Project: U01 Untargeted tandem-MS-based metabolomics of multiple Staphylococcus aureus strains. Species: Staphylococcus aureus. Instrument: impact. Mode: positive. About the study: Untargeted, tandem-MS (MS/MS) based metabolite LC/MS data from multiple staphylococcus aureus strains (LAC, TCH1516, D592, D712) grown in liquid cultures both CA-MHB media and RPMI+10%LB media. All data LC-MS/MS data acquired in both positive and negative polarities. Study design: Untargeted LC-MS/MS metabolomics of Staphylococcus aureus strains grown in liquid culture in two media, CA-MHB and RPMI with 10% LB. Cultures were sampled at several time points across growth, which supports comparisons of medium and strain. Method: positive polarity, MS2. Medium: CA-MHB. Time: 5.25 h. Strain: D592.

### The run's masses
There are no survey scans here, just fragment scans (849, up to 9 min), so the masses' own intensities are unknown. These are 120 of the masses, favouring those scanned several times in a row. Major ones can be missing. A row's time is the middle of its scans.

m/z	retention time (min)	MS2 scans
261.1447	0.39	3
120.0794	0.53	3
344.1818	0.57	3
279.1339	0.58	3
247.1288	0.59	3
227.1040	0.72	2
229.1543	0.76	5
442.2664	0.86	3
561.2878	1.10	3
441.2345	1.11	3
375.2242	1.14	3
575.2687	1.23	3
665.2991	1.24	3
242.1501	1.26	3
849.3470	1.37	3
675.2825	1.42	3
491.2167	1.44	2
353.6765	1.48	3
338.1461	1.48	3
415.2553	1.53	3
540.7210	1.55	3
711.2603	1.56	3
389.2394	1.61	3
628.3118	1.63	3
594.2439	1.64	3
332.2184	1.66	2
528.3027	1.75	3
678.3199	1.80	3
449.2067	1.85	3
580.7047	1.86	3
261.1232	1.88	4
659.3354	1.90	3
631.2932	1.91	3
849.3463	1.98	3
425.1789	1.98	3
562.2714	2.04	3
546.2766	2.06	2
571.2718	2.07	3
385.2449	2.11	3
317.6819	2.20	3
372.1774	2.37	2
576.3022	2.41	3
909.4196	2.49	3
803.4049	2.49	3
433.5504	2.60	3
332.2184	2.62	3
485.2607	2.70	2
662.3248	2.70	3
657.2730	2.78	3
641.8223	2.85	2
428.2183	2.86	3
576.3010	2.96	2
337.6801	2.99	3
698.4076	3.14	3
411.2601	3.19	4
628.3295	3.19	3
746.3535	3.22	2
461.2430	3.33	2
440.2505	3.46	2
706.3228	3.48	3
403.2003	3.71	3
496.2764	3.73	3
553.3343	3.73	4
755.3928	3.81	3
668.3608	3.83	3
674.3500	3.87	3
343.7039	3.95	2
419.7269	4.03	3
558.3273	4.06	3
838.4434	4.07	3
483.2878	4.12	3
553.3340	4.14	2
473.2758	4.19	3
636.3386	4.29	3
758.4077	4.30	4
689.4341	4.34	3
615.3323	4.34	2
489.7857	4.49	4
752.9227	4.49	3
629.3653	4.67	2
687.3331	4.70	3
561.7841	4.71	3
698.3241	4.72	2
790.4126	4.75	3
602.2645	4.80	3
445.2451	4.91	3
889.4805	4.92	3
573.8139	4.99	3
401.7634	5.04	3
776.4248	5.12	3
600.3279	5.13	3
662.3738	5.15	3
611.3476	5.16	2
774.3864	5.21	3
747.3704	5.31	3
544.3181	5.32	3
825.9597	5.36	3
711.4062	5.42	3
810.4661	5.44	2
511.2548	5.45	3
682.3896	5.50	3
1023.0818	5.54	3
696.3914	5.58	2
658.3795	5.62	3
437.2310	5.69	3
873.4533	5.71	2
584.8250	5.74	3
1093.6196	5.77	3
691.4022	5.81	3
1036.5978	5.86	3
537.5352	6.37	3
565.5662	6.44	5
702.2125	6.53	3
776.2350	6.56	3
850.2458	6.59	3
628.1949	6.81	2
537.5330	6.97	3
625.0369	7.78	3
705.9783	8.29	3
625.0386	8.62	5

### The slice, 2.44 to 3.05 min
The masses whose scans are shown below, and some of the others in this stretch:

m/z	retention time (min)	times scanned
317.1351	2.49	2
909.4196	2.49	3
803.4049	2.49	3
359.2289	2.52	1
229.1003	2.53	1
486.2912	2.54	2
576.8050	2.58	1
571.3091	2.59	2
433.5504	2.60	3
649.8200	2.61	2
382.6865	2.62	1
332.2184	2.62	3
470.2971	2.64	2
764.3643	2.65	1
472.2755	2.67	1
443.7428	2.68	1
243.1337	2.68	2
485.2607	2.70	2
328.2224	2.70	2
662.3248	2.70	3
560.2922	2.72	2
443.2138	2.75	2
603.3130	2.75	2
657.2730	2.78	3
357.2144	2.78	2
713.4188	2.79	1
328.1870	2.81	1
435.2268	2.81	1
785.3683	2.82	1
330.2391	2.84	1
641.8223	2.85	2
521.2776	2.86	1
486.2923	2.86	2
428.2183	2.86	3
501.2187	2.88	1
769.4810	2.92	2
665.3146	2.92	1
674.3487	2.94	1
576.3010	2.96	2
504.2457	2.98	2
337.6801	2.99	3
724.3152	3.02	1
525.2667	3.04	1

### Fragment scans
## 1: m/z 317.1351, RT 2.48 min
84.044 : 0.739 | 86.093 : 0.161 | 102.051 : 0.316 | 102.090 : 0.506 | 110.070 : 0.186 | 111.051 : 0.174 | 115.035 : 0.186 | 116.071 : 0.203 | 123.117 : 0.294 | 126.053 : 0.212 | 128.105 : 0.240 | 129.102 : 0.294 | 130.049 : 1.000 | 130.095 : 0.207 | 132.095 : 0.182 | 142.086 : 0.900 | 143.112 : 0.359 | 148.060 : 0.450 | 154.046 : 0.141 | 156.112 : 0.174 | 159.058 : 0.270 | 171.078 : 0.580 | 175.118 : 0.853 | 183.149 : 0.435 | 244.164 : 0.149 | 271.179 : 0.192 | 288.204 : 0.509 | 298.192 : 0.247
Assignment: Likely formula C13H20N2O7 ([M+H]+, ion C13H21N2O7+). This scan alone may not settle the call.
Fragment ions: 183.149 C10H19N2O+; 148.060 C5H10NO4+; 142.086 C7H12NO2+; 130.049 C5H8NO3+; 129.102 C6H13N2O+; 126.053 C6H8NO2+; 123.117 C9H15+; 116.071 C5H10NO2+; 102.090 C5H12NO+; 84.044 C4H6NO+

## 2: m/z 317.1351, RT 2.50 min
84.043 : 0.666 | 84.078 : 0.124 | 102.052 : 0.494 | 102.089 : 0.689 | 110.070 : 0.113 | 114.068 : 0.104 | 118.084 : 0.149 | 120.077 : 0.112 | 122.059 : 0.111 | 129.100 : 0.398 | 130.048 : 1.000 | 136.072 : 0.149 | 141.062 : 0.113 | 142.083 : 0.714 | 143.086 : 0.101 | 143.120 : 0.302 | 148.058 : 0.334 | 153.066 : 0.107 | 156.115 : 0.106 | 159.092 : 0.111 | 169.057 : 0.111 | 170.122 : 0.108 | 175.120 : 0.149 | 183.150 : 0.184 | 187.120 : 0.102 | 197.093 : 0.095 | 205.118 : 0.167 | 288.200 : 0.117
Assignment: Ion formula C13H21N2O7+; adduct and structure open. This scan alone may not settle the call.

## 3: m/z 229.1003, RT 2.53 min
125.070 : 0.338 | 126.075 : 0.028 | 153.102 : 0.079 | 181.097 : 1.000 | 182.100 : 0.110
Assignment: [M+H]+ of C10H16N2O2S; a weak lead is cyclo(methionylpropyl), CSCCC1NC(=O)C2CCCN2C1=O or something close to it.
Fragment ions: 181.097 C9H13N2O2+ (loss of CH4S); 153.102 C8H13N2O+ (loss of C2H4OS); 125.070 C6H9N2O+

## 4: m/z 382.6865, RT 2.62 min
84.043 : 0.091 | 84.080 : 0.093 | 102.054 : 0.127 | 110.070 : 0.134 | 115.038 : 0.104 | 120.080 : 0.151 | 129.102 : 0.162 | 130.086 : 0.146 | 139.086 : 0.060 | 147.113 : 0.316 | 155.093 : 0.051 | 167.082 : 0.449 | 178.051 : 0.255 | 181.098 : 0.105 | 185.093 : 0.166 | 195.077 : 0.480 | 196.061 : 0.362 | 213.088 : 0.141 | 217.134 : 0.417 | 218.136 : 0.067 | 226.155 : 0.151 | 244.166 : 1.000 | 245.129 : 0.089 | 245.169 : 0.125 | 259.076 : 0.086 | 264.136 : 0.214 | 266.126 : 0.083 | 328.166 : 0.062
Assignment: By mass alone: 120.080 C8H10N+, 115.038 C5H7O3+, 102.054 C4H8NO2+, 84.080 C5H10N+. Commonly read as 120.080 (phenylalanine immonium), though other structures fit. No confident formula. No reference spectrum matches.

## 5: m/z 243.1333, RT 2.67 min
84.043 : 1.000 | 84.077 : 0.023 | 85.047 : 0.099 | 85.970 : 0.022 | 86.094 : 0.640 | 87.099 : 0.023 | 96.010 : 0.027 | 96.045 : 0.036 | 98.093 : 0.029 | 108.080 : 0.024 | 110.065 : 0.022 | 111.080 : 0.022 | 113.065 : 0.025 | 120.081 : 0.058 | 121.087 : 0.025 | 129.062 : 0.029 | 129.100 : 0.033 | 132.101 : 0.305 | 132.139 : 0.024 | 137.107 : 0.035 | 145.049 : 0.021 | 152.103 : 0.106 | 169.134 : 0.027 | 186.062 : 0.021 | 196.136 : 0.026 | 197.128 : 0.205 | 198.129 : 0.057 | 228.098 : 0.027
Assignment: Likely formula C11H18N2O4 ([M+H]+, ion C11H19N2O4+). This scan alone may not settle the call.
Structure candidates for C11H18N2O4 [M+H]+, most likely first: Pyroglutamylleucine, CC(C)CC(NC(=O)C1CCC(=O)N1)C(=O)O: 0.21; other: 0.79
Fragment ions: 197.128 C10H17N2O2+ (loss of CH2O2); 132.101 C6H14NO2+; 120.081 C8H10N+; 84.043 C4H6NO+

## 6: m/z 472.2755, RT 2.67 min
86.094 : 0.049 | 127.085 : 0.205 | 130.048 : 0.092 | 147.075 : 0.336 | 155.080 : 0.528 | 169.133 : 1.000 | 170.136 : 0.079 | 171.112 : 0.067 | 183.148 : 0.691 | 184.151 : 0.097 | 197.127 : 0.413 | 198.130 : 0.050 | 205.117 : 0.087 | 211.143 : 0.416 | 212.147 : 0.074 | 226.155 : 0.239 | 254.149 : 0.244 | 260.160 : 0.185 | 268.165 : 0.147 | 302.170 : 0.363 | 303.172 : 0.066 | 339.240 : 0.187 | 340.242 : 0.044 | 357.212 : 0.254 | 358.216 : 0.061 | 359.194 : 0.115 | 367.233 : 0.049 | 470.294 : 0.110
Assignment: Likely formula C21H37N5O7 ([M+H]+, ion C21H38N5O7+).
Fragment ions: 367.233 C18H31N4O4+; 357.212 C16H29N4O5+; 302.170 C13H24N3O5+; 268.165 C13H22N3O3+; 260.160 C11H22N3O4+; 254.149 C12H20N3O3+; 226.155 C11H20N3O2+; 211.143 C11H19N2O2+; 205.117 C8H17N2O4+; 197.127 C10H17N2O2+; 183.148 C10H19N2O+; 171.112 C8H15N2O2+; 169.133 C9H17N2O+; 155.080 C7H11N2O2+; 147.075 C5H11N2O3+; 130.048 C5H8NO3+; 127.085 C6H11N2O+

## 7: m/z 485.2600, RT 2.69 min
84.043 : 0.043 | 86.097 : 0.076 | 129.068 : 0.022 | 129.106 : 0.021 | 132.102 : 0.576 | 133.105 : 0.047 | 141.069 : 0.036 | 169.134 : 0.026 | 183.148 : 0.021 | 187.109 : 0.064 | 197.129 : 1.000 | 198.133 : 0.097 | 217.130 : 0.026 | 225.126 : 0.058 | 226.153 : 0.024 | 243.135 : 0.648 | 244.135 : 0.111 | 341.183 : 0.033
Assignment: Elutes with scan 5, and together they fit one molecule, C11H18N2O4, as [M+H]+ there and [2M+H]+ here. So this ion is probably C22H37N4O8+.
Fragment ions: 225.126 C16H17O+; 132.102 C6H14NO2+; 86.097 C5H12N+

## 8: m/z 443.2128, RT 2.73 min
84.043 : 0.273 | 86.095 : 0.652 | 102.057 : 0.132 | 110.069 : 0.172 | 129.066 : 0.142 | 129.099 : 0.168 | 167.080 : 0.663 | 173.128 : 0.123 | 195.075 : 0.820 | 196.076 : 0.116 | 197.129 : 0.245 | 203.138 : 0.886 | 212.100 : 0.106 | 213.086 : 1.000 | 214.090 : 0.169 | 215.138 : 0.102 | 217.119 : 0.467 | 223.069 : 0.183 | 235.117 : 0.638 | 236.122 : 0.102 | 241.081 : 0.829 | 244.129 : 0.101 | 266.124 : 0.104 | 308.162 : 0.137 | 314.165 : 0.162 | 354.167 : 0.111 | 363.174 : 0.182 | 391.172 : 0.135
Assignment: Best ion formula, uncertain: C19H31N4O8+.
Fragment ions: 363.174 C15H27N2O8+ (loss of C4H4N2); 244.129 C10H18N3O4+; 241.081 C10H13N2O5+; 223.069 C10H11N2O4+; 217.119 C9H17N2O4+; 215.138 C10H19N2O3+; 213.086 C9H13N2O4+; 212.100 C9H14N3O3+; 203.138 C9H19N2O3+; 197.129 C10H17N2O2+; 195.075 C9H11N2O3+; 173.128 C8H17N2O2+; 167.080 C8H11N2O2+; 129.066 C5H9N2O2+; 110.069 C5H8N3+; 86.095 C5H12N+; 84.043 C4H6NO+

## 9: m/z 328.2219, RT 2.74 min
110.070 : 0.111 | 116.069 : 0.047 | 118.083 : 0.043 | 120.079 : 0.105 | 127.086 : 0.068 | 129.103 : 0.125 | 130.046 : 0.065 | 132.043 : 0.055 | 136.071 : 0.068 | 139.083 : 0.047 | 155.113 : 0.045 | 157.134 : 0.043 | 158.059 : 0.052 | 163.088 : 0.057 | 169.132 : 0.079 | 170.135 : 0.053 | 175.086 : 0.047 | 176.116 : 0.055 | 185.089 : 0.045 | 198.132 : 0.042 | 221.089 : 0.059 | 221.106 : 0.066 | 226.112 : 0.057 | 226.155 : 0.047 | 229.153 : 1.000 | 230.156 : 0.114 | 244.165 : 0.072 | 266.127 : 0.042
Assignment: Likely formula C16H29N3O4 ([M+H]+, ion C16H30N3O4+).
Structure candidates for C16H29N3O4 [M+H]+, most likely first: CCC(C)C(NC(=O)C1CCCN1C(=O)C(N)C(C)C)C(=O)O: 0.38; Diprotin B, CC(C)CC(NC(=O)C1CCCN1C(=O)C(N)C(C)C)C(=O)O: 0.17; CC(C)C(N)C(=O)N1CCC(C(=O)NC(C(=O)O)C(C)C)CC1: 0.05; other: 0.40
Fragment ions: 244.165 C11H22N3O3+ (loss of C5H8O); 229.153 C11H21N2O3+ (loss of C5H9NO); 226.155 C11H20N3O2+; 176.116 C10H14N3+; 175.086 C10H11N2O+; 169.132 C9H17N2O+; 158.059 C10H8NO+; 157.134 C8H17N2O+; 136.071 C3H10N3O3+; 132.043 C8H6NO+; 129.103 C6H13N2O+; 127.086 C6H11N2O+; 120.079 C8H10N+; 116.069 C5H10NO2+; 110.070 C5H8N3+

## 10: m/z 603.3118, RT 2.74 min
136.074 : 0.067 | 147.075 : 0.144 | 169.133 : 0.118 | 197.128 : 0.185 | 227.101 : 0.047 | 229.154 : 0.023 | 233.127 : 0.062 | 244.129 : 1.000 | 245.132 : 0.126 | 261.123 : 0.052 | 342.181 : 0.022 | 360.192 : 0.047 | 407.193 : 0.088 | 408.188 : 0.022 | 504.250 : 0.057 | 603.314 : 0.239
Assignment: Likely CC(C)C(N)C(=O)N1CCCC1C(=O)NC(Cc1ccc(O)cc1)C(=O)N1CCCC1C(=O)NC(CCC(N)=O)C(=O)O or a close isomer (C29H42N6O8, [M+H]+).
Fragment ions: 603.314 precursor; 261.123 C14H17N2O3+; 244.129 C10H18N3O4+; 233.127 C13H17N2O2+; 197.128 C10H17N2O2+; 169.133 C9H17N2O+; 147.075 C5H11N2O3+; 136.074 C8H10NO+

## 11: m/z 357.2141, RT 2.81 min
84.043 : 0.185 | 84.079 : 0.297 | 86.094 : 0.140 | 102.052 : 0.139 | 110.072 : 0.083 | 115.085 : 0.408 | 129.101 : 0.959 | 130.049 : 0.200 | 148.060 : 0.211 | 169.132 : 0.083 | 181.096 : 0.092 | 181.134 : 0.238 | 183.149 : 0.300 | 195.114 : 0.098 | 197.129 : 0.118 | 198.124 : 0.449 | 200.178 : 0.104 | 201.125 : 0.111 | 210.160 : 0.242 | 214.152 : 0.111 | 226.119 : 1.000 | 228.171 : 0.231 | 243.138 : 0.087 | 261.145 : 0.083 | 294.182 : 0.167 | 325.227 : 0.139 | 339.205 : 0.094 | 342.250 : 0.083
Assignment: Likely formula C16H28N4O5 ([M+H]+, ion C16H29N4O5+).
Structure candidates for C16H28N4O5 [M+H]+, most likely first: Pro-Gln-Ile, CCC(C)C(NC(=O)C(CCC(N)=O)NC(=O)C1CCCN1)C(=O)O: 0.16; other: 0.84
Fragment ions: 294.182 C15H24N3O3+ (loss of CH5NO2); 261.145 C11H21N2O5+ (loss of C5H8N2); 214.152 C10H20N3O2+; 210.160 C11H20N3O+; 201.125 C14H17O+; 198.124 C9H16N3O2+; 183.149 C10H19N2O+; 181.134 C10H17N2O+; 181.096 C9H13N2O2+; 169.132 C9H17N2O+; 148.060 C5H10NO4+; 130.049 C5H8NO3+; 129.101 C6H13N2O+; 115.085 C5H11N2O+; 84.079 C5H10N+; 84.043 C4H6NO+

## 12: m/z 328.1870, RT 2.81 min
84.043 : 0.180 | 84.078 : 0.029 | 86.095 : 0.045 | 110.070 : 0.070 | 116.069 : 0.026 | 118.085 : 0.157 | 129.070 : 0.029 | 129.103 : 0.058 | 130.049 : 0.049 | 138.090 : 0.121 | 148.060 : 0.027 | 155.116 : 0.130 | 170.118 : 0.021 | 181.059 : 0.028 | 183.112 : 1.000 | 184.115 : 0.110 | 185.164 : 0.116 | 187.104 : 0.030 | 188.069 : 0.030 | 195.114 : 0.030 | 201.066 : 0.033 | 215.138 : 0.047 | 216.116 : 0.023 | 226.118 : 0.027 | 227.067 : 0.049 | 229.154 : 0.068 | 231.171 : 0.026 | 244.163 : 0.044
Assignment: Best ion formula, uncertain: C15H26N3O5+.
Fragment ions: 244.163 C11H22N3O3+ (loss of C4H4O2); 229.154 C11H21N2O3+ (loss of C4H5NO2); 215.138 C10H19N2O3+; 185.164 C10H21N2O+; 183.112 C9H15N2O2+; 155.116 C8H15N2O+; 138.090 C8H12NO+; 130.049 C5H8NO3+; 118.085 C5H12NO2+; 110.070 C5H8N3+; 86.095 C5H12N+; 84.043 C4H6NO+

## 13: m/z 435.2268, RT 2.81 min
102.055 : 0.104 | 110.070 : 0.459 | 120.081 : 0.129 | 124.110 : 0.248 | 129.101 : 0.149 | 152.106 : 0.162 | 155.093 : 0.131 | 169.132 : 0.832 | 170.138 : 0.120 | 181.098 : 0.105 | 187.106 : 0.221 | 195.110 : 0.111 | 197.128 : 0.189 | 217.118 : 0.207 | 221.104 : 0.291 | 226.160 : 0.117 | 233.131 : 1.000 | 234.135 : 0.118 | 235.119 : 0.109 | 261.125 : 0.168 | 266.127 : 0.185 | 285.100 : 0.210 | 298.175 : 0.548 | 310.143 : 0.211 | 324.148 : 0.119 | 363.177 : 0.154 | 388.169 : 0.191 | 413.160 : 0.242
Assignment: By mass alone: 120.081 C8H10N+, 102.055 C4H8NO2+. No confident formula. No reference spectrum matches.

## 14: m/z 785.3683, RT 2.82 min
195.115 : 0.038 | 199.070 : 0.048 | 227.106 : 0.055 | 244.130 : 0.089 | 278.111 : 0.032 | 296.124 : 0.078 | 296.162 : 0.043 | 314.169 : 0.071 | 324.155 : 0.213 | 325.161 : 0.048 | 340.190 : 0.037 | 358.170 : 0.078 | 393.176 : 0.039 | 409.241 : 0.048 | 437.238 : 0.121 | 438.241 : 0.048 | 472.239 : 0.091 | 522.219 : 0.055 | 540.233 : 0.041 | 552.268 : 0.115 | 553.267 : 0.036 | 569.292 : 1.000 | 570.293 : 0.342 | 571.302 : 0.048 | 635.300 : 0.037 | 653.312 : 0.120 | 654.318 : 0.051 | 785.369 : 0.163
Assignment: Best ion formula, uncertain: C33H53N8O14+.
Fragment ions: 785.369 precursor; 227.106 C15H15O2+; 199.070 C8H11N2O4+

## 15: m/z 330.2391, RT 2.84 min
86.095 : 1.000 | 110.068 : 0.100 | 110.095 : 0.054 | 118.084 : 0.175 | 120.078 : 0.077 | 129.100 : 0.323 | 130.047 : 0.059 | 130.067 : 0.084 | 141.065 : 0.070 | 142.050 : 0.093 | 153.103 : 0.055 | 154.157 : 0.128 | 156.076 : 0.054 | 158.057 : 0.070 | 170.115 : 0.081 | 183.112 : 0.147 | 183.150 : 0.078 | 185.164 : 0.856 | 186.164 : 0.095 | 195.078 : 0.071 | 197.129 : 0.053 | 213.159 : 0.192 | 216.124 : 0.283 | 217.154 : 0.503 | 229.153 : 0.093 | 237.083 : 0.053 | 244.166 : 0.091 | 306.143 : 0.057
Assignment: Best ion formula, uncertain: C16H32N3O4+.
Structure candidates for C16H31N3O4 [M+H]+, most likely first: Ile-Val-Val, CCC(C)C(N)C(=O)NC(C(=O)NC(C(=O)O)C(C)C)C(C)C: 0.20; Leu-Val-Val, CC(C)CC(N)C(=O)NC(C(=O)NC(C(=O)O)C(C)C)C(C)C: 0.19; other: 0.61
Fragment ions: 229.153 C11H21N2O3+; 217.154 C10H21N2O3+; 213.159 C11H21N2O2+; 197.129 C10H17N2O2+; 185.164 C10H21N2O+; 183.112 C9H15N2O2+; 170.115 C9H16NO2+; 156.076 C6H10N3O2+; 154.157 C10H20N+; 142.050 C6H8NO3+; 141.065 C6H9N2O2+; 110.095 C7H12N+; 86.095 C5H12N+

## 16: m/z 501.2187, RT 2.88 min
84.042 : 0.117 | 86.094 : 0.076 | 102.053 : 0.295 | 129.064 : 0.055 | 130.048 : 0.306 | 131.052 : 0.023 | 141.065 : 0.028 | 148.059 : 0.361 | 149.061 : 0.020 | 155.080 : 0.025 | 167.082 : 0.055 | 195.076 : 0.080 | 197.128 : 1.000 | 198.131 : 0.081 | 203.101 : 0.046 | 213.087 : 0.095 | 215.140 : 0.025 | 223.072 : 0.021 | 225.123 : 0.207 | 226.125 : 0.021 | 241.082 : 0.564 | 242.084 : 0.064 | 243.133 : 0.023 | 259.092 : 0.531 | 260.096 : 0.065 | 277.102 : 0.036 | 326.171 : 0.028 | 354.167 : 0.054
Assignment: Likely formula C21H32N4O10 ([M+H]+, ion C21H33N4O10+).
Structure candidates for C21H32N4O10 [M+H]+, most likely first: CC(C)CC(NC(=O)C1CCC(=O)N1)C(=O)NC(CCC(=O)O)C(=O)NC(CCC(=O)O)C(=O)O (in silico): 0.08; CCC(C)C(NC(=O)C1CCC(=O)N1)C(=O)NC(CCC(=O)O)C(=O)NC(CCC(=O)O)C(=O)O (in silico): 0.07; other: 0.85
Fragment ions: 259.092 C10H15N2O6+; 241.082 C10H13N2O5+; 225.123 C11H17N2O3+; 213.087 C9H13N2O4+; 203.101 C8H15N2O4+; 197.128 C10H17N2O2+; 195.076 C9H11N2O3+; 167.082 C8H11N2O2+; 148.059 C5H10NO4+; 130.048 C5H8NO3+; 129.064 C5H9N2O2+

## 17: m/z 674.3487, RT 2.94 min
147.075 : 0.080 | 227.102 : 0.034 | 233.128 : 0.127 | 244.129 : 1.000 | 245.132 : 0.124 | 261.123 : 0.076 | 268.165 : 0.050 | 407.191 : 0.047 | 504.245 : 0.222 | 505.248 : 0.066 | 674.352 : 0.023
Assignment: [M+H]+ of C32H47N7O9; a weak lead is CC(N)C(=O)NC(C(=O)N1CCCC1C(=O)NC(Cc1ccc(O)cc1)C(=O)N1CCCC1C(=O)NC(CCC(N)=O)C(=O)O)C(C)C or something close to it.
Fragment ions: 674.352 precursor; 268.165 C13H22N3O3+; 261.123 C14H17N2O3+; 233.128 C13H17N2O2+; 147.075 C5H11N2O3+

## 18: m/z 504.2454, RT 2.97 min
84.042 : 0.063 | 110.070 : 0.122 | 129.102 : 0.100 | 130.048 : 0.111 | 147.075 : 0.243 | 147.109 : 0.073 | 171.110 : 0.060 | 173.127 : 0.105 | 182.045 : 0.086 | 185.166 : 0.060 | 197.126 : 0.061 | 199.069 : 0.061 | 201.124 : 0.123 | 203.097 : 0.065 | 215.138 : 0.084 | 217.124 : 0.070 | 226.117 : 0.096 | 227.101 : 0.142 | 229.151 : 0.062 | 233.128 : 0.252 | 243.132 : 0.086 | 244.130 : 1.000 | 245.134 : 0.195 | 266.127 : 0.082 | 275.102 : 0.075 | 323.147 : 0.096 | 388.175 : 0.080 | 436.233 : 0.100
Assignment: Best ion formula, uncertain: C24H34N5O7+. This spectrum alone may not be enough to confirm it.
Fragment ions: 275.102 C14H15N2O4+; 266.127 C16H16N3O+; 243.132 C11H19N2O4+; 233.128 C13H17N2O2+; 227.101 C10H15N2O4+; 226.117 C10H16N3O3+; 215.138 C10H19N2O3+; 201.124 C9H17N2O3+; 199.069 C8H11N2O4+; 197.126 C10H17N2O2+; 173.127 C8H17N2O2+; 130.048 C5H8NO3+; 129.102 C6H13N2O+; 110.070 C5H8N3+

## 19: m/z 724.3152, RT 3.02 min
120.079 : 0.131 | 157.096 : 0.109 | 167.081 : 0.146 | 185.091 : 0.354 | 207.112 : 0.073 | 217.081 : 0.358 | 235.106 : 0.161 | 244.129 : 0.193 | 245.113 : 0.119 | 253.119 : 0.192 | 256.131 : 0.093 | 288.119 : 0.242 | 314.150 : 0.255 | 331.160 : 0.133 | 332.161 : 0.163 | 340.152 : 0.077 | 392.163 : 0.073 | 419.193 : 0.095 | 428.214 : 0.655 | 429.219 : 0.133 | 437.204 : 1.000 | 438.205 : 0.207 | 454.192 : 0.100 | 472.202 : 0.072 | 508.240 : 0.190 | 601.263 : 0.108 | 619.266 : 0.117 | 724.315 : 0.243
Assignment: Likely formula C31H45N7O13 ([M+H]+, ion C31H46N7O13+).
Structure candidates for C31H45N7O13 [M+H]+, most likely first: CC(NC(=O)C(CCC(=O)O)NC(=O)C(N)CO)C(=O)N1CCCC1C(=O)NC(CO)C(=O)NC(Cc1ccccc1)C(=O)NC(CO)C(=O)O (in silico): 0.16; CC(NC(=O)C(CO)NC(=O)C(N)CCC(=O)O)C(=O)N1CCCC1C(=O)NC(CO)C(=O)NC(Cc1ccccc1)C(=O)NC(CO)C(=O)O (in silico): 0.04; other: 0.80
Fragment ions: 724.315 precursor; 619.266 C28H39N6O10+; 235.106 C12H15N2O3+; 207.112 C11H15N2O2+; 185.091 C8H13N2O3+; 167.081 C8H11N2O2+; 157.096 C7H13N2O2+; 120.079 C8H10N+

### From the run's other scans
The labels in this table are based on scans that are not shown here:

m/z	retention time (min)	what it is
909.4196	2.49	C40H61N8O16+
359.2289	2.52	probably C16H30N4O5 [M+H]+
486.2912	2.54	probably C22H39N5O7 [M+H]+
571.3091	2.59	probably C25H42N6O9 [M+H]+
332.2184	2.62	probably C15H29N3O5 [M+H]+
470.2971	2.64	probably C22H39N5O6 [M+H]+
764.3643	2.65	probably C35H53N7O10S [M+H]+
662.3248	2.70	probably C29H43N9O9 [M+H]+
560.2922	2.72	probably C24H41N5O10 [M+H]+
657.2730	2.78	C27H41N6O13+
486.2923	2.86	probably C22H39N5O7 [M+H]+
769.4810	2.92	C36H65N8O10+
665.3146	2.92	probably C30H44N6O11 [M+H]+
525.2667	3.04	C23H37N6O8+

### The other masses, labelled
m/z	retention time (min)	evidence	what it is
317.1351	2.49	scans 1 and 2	probably C13H20N2O7 [M+H]+
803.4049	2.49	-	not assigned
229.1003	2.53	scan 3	tentatively cyclo(methionylpropyl) or an isomer, C10H16N2O2S [M+H]+
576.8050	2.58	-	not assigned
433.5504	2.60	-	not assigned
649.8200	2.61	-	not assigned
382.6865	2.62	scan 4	not assigned
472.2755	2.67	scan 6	probably C21H37N5O7 [M+H]+
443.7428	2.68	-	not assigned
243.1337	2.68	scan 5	probably C11H18N2O4 [M+H]+
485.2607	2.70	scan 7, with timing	probably [2M+H]+ of the molecule that gives 243.1337 (C11H18N2O4)
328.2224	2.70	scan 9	probably C16H29N3O4 [M+H]+
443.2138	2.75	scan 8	tentatively C19H31N4O8+
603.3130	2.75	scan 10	likely CC(C)C(N)C(=O)N1CCCC1C(=O)NC(Cc1ccc(O)cc1)C(=O)N1CCCC1C(=O)NC(CCC(N)=O)C(=O)O or an isomer, C29H42N6O8 [M+H]+
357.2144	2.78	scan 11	probably C16H28N4O5 [M+H]+
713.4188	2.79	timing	probably [2M+H]+ of the molecule that gives 357.2144 (C16H28N4O5)
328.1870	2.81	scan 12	tentatively C15H26N3O5+
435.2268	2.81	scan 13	not assigned
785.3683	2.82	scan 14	tentatively C33H53N8O14+
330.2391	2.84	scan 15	tentatively C16H32N3O4+
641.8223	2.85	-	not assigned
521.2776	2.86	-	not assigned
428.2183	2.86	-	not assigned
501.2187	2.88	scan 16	probably C21H32N4O10 [M+H]+
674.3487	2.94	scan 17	tentatively CC(N)C(=O)NC(C(=O)N1CCCC1C(=O)NC(Cc1ccc(O)cc1)C(=O)N1CCCC1C(=O)NC(CCC(N)=O)C(=O)O)C(C)C or an isomer, C32H47N7O9 [M+H]+
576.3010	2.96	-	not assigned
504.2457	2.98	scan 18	tentatively C24H34N5O7+
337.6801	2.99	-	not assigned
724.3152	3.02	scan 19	probably C31H45N7O13 [M+H]+

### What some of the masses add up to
- At 2.68 min, 2 masses probably come from one molecule, C11H18N2O4: 243.1337 [M+H]+ and 485.2607 [2M+H]+.
- At 2.78 min, 2 masses probably come from one molecule, C16H28N4O5: 357.2144 [M+H]+ and 713.4188 [2M+H]+.